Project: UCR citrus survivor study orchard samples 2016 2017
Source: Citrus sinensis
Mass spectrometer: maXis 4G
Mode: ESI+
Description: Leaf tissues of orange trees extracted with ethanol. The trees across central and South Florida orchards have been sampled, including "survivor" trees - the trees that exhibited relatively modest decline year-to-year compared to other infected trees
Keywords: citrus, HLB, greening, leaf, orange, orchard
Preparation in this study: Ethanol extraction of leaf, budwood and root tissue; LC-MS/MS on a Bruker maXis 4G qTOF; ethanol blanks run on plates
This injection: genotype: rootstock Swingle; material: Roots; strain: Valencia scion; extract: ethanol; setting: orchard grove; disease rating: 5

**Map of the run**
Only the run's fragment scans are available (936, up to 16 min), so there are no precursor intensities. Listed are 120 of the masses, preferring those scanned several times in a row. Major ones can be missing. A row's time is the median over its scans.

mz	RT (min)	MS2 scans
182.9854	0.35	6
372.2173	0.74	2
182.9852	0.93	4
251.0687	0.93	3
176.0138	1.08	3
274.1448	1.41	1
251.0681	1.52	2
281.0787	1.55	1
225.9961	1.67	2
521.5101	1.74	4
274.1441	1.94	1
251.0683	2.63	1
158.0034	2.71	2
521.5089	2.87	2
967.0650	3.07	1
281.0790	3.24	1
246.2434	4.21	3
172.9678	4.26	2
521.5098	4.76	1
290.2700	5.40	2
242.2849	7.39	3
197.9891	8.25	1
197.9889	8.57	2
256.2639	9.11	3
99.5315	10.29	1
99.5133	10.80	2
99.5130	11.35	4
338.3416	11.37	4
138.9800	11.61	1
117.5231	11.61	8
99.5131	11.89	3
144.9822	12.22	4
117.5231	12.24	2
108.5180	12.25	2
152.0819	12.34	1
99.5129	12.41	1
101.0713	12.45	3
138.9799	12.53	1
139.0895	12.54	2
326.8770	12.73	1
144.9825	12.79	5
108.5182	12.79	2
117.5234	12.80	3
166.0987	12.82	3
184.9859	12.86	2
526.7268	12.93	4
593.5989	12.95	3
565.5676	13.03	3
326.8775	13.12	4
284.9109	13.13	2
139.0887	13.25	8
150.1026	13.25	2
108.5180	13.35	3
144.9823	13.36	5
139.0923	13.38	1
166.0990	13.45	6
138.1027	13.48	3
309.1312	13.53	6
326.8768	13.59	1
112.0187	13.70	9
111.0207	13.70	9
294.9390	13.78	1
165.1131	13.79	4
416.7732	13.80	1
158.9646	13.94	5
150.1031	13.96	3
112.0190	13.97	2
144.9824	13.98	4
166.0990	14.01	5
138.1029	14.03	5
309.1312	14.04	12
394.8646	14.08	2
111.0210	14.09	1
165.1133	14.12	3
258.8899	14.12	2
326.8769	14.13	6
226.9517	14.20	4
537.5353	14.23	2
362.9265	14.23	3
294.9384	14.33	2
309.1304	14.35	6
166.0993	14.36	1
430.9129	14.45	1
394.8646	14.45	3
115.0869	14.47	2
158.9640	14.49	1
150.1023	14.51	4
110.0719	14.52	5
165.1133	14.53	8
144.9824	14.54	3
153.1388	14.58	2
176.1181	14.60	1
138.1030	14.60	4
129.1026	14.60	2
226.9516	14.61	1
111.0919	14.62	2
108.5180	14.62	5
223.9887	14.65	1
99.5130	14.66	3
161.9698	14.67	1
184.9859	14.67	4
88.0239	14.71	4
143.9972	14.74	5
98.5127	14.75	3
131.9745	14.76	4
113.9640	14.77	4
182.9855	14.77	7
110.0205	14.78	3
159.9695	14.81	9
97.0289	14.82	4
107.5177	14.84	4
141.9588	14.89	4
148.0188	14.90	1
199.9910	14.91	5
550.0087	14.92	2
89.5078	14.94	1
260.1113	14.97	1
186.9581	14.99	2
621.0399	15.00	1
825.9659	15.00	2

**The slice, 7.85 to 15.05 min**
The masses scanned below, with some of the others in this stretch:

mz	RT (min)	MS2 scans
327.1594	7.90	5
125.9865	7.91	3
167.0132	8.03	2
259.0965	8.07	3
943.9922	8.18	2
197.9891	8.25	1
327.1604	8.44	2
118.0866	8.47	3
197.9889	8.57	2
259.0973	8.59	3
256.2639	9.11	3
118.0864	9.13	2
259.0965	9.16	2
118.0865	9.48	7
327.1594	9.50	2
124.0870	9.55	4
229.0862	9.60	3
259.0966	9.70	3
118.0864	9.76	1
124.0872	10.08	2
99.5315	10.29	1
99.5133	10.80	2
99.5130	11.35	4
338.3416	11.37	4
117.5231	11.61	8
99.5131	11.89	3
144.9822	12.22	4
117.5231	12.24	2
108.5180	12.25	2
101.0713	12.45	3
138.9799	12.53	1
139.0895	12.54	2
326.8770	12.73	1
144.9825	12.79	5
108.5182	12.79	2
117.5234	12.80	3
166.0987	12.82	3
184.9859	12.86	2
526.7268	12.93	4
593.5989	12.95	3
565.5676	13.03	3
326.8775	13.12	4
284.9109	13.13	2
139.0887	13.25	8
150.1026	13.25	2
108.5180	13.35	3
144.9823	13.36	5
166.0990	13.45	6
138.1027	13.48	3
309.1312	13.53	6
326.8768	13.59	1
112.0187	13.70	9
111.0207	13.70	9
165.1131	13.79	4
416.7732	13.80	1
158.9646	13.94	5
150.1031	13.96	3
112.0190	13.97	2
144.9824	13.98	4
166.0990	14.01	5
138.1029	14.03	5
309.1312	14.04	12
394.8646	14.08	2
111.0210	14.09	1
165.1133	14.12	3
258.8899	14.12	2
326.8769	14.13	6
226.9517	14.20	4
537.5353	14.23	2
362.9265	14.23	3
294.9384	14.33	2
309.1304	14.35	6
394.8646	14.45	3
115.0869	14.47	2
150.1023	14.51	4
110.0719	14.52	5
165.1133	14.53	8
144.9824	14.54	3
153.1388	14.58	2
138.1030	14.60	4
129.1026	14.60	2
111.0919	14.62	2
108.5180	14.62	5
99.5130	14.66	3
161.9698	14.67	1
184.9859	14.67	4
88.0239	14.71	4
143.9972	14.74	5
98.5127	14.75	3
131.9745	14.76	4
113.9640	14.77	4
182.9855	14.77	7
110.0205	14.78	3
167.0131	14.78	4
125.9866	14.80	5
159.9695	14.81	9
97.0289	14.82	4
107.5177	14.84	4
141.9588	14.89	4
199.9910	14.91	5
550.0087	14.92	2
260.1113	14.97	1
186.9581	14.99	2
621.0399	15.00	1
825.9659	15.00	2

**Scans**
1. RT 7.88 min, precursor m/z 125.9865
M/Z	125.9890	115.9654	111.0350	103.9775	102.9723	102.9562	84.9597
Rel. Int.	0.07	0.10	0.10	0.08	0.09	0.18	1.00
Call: Likely calcium adduct ion: CaC3H4NO2+. (p = 0.65)

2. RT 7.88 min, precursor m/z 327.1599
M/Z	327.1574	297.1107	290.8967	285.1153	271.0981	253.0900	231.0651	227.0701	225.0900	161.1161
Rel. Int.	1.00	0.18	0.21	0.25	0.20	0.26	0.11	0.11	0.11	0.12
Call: Composition C20H23O4+; not identified further. A better scan would help confirm this.

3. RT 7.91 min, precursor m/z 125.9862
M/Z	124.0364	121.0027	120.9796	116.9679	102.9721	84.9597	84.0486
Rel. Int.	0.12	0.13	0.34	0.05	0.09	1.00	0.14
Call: Likely calcium adduct ion: CaC3H4NO2+. (p = 0.65)

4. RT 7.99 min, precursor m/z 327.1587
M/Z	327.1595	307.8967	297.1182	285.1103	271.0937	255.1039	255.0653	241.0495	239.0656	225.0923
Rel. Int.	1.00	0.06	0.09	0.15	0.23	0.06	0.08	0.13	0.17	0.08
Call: C20H23O4+; most likely C20H22O4 as [M+H]+. No structure assigned.

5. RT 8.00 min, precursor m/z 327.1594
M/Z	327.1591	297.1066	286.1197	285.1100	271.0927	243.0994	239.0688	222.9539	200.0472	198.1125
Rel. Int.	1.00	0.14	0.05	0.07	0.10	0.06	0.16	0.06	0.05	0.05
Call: C20H23O4+; most likely C20H22O4 as [M+H]+. No structure assigned.

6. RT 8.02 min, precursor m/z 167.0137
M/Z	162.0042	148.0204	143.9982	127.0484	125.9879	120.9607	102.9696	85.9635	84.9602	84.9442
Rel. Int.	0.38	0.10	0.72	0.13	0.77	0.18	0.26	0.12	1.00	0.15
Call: Likely inorganic or metal-containing ion. (p = 0.80)

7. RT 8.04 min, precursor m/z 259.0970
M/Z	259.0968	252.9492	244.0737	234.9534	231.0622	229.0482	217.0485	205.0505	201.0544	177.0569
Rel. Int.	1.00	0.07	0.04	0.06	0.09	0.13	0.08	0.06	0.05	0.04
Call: Composition C15H15O4+; not identified further.

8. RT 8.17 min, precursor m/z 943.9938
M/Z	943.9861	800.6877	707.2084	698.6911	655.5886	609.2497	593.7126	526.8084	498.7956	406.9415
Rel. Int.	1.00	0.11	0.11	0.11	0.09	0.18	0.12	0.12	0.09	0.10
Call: Formula: undetermined. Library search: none.

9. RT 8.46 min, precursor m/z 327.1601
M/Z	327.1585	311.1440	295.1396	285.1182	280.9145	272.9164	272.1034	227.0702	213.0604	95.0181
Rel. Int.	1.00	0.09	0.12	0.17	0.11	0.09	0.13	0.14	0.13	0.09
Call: Ion formula probably C20H23O4+. A better scan would help confirm this.

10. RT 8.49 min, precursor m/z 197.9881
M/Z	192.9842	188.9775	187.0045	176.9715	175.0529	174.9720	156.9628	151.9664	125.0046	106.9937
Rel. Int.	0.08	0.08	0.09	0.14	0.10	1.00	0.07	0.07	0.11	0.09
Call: Likely inorganic or metal-containing ion. (p = 0.80)

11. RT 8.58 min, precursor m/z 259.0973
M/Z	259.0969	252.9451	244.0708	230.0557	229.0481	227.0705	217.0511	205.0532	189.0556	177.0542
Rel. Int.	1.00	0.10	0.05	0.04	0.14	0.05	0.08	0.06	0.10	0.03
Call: Composition C15H15O4+; not identified further.

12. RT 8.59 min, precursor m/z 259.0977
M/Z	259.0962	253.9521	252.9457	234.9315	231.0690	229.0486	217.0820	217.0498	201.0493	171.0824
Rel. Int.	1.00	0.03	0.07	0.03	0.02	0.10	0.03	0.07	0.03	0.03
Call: Ion formula probably C15H15O4+.

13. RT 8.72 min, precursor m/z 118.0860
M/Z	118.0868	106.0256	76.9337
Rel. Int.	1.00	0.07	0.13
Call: Ion formula probably C5H12NO2+. A better scan would help confirm this.

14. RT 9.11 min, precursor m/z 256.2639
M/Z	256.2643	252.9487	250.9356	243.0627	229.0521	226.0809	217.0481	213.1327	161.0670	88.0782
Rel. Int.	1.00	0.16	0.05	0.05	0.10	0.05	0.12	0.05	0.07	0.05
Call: Ion formula probably C16H34NO+. A better scan would help confirm this.

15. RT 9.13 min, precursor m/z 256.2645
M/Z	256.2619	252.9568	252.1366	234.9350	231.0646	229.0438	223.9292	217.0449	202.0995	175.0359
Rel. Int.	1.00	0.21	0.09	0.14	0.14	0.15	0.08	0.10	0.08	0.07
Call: Ion formula probably C16H34NO+. A better scan would help confirm this.

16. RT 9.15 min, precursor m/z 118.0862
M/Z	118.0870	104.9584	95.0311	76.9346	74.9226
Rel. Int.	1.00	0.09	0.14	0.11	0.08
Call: Ion formula probably C5H12NO2+.

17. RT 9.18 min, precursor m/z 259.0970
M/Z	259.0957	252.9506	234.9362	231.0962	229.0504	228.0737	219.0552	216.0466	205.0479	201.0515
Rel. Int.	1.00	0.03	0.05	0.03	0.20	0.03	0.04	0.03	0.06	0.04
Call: C15H15O4+; most likely C15H14O4 as [M+H]+. No structure assigned. (p = 0.76).
Structure candidates for C15H14O4 [M+H]+, most likely first:
- 4-methoxy-8,8-dimethylpyrano[2,3-f]chromen-2-one, COc1cc(=O)oc2c3c(ccc12)OC(C)(C)C=C3: 13%
- 5-Methoxyseselin, COc1cc2c(c3oc(=O)ccc13)C=CC(C)(C)O2: 5%
- other: 82%
Annotated peaks:
- m/z 205.0479 C11H9O4+
- m/z 229.0504 C13H9O4+
- m/z 259.0957 C15H15O4+ precursor

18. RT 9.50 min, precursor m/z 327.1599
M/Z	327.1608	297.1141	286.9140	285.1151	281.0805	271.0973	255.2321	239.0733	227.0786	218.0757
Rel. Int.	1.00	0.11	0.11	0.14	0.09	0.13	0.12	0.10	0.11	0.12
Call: Ion formula probably C20H23O4+. A better scan would help confirm this.

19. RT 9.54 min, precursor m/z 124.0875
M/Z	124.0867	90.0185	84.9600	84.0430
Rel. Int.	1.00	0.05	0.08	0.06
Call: Ion formula probably C6H10N3+. A better scan would help confirm this.

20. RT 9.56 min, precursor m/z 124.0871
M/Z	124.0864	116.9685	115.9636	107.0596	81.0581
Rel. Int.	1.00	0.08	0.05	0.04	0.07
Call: C6H10N3+; most likely C6H9N3 as [M+H]+. No structure assigned.

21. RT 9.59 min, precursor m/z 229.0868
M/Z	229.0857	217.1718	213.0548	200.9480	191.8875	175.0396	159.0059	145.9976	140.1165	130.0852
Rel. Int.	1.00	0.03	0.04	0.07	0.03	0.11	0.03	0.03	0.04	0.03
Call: Composition C14H13O3+; not identified further. A better scan would help confirm this.

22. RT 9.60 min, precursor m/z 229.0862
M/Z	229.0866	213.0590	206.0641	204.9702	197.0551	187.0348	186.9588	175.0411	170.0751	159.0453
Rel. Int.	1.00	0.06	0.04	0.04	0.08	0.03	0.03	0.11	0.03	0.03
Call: Ion formula probably C14H13O3+.

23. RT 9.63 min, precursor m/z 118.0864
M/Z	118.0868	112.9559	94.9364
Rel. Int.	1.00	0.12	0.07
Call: Composition C5H12NO2+; not identified further. A better scan would help confirm this.

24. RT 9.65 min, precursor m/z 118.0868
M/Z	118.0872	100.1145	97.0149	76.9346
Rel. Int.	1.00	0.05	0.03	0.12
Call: Ion formula probably C5H12NO2+. A better scan would help confirm this.

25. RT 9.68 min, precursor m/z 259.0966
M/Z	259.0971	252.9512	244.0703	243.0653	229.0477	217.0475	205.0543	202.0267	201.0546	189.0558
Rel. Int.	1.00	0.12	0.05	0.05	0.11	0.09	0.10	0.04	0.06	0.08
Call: Composition C15H15O4+; not identified further.

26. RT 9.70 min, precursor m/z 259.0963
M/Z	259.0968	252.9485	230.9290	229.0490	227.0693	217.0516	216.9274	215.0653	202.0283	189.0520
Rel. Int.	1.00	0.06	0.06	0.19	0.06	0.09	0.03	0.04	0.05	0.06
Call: Composition C15H15O4+; not identified further.

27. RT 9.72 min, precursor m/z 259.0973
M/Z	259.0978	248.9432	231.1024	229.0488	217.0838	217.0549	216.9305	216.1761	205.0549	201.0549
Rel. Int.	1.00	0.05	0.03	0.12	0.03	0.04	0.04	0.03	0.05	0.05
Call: Ion formula probably C15H15O4+.

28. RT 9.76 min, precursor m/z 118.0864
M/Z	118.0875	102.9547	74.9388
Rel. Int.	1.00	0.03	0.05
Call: Ion formula probably C5H12NO2+. A better scan would help confirm this.

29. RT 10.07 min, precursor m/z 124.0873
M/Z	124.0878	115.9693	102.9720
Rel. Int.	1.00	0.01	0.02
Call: Ion formula probably C6H10N3+. A better scan would help confirm this.

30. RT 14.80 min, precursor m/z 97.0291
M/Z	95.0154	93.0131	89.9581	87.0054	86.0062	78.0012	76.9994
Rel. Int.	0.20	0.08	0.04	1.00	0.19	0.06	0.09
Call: Ion formula probably C5H5O2+. A better scan would help confirm this. Much of the strong signal is not assigned to this ion.

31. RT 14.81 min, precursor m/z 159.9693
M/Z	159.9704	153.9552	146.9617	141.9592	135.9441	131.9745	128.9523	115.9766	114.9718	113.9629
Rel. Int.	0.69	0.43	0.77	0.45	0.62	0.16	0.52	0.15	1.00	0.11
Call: Likely inorganic or metal-containing ion. (p = 0.80)

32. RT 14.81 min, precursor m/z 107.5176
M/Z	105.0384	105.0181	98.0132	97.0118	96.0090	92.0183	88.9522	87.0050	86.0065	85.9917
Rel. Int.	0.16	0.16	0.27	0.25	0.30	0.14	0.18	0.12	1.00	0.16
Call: Formula: undetermined. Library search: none.

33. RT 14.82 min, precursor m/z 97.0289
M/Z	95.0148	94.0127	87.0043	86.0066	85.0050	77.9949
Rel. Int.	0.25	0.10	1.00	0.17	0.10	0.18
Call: Ion formula probably C5H5O2+. A better scan would help confirm this. Much of the strong signal is not assigned to this ion.

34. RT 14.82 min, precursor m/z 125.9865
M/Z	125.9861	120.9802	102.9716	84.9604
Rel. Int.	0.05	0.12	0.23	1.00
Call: Likely calcium adduct ion: CaC3H4NO2+. (p = 0.65)

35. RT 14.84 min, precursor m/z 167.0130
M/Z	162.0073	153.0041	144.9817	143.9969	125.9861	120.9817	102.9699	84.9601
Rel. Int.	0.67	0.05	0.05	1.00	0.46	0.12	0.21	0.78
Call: Likely calcium adduct ion: CaC5H7N2O2+. (p = 0.86)

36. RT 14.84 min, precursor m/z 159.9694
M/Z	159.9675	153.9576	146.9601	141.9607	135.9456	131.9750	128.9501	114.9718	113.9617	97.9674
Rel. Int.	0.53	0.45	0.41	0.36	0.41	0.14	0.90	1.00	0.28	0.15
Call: Likely inorganic or metal-containing ion. (p = 0.80)

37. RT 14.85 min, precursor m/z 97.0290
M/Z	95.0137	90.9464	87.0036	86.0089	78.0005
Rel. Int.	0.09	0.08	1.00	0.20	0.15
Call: Ion formula probably C5H5O2+. A better scan would help confirm this.

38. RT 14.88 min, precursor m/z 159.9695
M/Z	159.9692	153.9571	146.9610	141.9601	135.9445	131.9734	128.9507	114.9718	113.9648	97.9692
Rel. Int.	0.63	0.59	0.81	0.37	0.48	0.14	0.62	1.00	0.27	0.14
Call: Likely inorganic or metal-containing ion. (p = 0.80)

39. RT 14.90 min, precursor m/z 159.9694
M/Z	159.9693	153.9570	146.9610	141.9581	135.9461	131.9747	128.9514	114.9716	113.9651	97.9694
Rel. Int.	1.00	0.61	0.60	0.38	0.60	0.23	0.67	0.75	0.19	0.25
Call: Likely inorganic or metal-containing ion. (p = 0.80)

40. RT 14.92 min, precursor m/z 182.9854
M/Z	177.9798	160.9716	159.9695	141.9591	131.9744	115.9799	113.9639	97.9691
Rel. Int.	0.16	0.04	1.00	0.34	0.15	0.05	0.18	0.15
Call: Likely inorganic or metal-containing ion. (p = 0.80)

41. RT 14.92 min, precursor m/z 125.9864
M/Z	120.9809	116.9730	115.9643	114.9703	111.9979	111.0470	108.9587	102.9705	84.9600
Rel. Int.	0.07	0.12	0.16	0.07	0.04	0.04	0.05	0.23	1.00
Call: Likely inorganic or metal-containing ion. (p = 0.80)

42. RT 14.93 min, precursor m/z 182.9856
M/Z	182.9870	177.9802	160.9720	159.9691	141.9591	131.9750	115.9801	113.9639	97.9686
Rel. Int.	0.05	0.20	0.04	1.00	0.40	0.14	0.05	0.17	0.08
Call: Likely inorganic or metal-containing ion. (p = 0.80)

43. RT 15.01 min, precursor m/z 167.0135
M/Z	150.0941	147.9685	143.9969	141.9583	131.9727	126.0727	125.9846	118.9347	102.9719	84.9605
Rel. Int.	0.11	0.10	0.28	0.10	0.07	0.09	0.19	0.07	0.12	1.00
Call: Likely inorganic or metal-containing ion. (p = 0.80)

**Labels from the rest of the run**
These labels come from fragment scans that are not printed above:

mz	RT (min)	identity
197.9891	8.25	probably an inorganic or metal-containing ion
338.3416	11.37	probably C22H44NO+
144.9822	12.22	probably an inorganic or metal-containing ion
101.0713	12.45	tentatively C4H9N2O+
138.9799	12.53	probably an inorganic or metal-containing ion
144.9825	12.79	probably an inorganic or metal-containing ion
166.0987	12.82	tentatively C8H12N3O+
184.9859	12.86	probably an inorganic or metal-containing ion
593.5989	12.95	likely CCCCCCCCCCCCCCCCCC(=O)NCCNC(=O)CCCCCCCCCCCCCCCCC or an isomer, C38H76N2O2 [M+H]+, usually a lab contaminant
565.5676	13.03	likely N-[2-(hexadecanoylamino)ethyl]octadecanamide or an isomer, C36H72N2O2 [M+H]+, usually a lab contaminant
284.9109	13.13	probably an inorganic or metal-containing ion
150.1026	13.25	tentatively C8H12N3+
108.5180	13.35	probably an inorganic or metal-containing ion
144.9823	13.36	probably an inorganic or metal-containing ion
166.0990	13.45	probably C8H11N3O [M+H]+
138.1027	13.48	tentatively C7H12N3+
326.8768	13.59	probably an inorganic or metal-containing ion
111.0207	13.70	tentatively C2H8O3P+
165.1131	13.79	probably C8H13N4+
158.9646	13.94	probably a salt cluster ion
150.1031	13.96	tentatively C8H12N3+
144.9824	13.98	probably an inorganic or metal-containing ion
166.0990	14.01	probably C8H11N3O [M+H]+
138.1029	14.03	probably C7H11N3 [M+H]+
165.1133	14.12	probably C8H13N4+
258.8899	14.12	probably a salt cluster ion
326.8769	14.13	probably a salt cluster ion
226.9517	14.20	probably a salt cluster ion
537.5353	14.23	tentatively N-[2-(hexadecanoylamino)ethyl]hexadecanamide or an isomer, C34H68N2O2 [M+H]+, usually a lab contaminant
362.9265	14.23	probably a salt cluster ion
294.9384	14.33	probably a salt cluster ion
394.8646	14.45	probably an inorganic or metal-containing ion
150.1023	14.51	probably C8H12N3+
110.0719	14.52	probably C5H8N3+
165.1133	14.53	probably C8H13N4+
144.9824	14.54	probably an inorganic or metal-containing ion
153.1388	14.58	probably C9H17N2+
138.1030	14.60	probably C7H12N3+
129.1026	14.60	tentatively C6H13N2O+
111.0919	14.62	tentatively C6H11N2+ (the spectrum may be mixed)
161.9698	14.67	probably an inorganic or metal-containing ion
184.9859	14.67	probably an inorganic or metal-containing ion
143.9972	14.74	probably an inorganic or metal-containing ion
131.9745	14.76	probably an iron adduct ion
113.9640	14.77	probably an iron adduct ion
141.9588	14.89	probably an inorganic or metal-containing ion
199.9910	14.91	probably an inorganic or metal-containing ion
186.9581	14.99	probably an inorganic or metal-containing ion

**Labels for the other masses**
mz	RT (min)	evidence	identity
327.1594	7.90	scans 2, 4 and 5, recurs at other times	probably C20H22O4 [M+H]+ (perhaps background, or a peak's tail)
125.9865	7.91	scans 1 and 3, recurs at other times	probably a calcium adduct ion (perhaps background, or a peak's tail)
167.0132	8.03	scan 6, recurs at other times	probably an inorganic or metal-containing ion (perhaps background, or a peak's tail)
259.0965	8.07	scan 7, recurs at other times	probably C15H15O4+ (perhaps background, or a peak's tail)
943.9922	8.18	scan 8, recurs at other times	no label (perhaps background, or a peak's tail)
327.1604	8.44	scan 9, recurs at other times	tentatively C20H23O4+ (perhaps background, or a peak's tail)
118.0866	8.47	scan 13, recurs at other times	tentatively C5H12NO2+ (perhaps background, or a peak's tail)
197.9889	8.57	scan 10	probably an inorganic or metal-containing ion
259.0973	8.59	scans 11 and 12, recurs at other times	probably C15H15O4+ (perhaps background, or a peak's tail)
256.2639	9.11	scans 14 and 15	tentatively C16H34NO+
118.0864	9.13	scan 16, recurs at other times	tentatively C5H12NO2+ (perhaps background, or a peak's tail)
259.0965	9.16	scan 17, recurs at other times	probably C15H14O4 [M+H]+ (perhaps background, or a peak's tail)
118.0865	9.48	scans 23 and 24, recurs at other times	probably C5H12NO2+ (perhaps background, or a peak's tail)
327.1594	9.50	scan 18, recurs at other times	tentatively C20H23O4+ (perhaps background, or a peak's tail)
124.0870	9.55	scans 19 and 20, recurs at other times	probably C6H9N3 [M+H]+ (perhaps background, or a peak's tail)
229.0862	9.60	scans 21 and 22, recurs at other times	probably C14H13O3+ (perhaps background, or a peak's tail)
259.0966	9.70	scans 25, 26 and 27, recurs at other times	probably C15H15O4+ (perhaps background, or a peak's tail)
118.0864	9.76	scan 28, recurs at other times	tentatively C5H12NO2+ (perhaps background, or a peak's tail)
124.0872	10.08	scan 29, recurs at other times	tentatively C6H10N3+ (perhaps background, or a peak's tail)
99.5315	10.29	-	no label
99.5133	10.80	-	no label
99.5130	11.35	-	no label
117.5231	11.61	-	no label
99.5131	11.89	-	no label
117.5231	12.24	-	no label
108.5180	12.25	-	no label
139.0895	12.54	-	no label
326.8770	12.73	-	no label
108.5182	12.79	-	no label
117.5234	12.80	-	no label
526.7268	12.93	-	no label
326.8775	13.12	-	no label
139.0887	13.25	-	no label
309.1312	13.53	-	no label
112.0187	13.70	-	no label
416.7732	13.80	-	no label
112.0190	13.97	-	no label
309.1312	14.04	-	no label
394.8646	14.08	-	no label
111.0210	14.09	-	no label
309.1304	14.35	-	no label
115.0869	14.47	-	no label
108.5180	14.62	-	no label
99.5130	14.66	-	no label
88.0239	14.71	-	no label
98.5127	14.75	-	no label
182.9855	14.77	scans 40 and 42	probably an inorganic or metal-containing ion
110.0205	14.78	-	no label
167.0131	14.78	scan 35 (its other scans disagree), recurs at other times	probably a calcium adduct ion (perhaps background, or a peak's tail)
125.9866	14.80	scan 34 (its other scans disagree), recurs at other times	probably a calcium adduct ion (perhaps background, or a peak's tail)
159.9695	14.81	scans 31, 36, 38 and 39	probably an inorganic or metal-containing ion
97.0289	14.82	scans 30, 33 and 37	tentatively C5H5O2+ (the spectrum may be mixed)
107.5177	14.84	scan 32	no label
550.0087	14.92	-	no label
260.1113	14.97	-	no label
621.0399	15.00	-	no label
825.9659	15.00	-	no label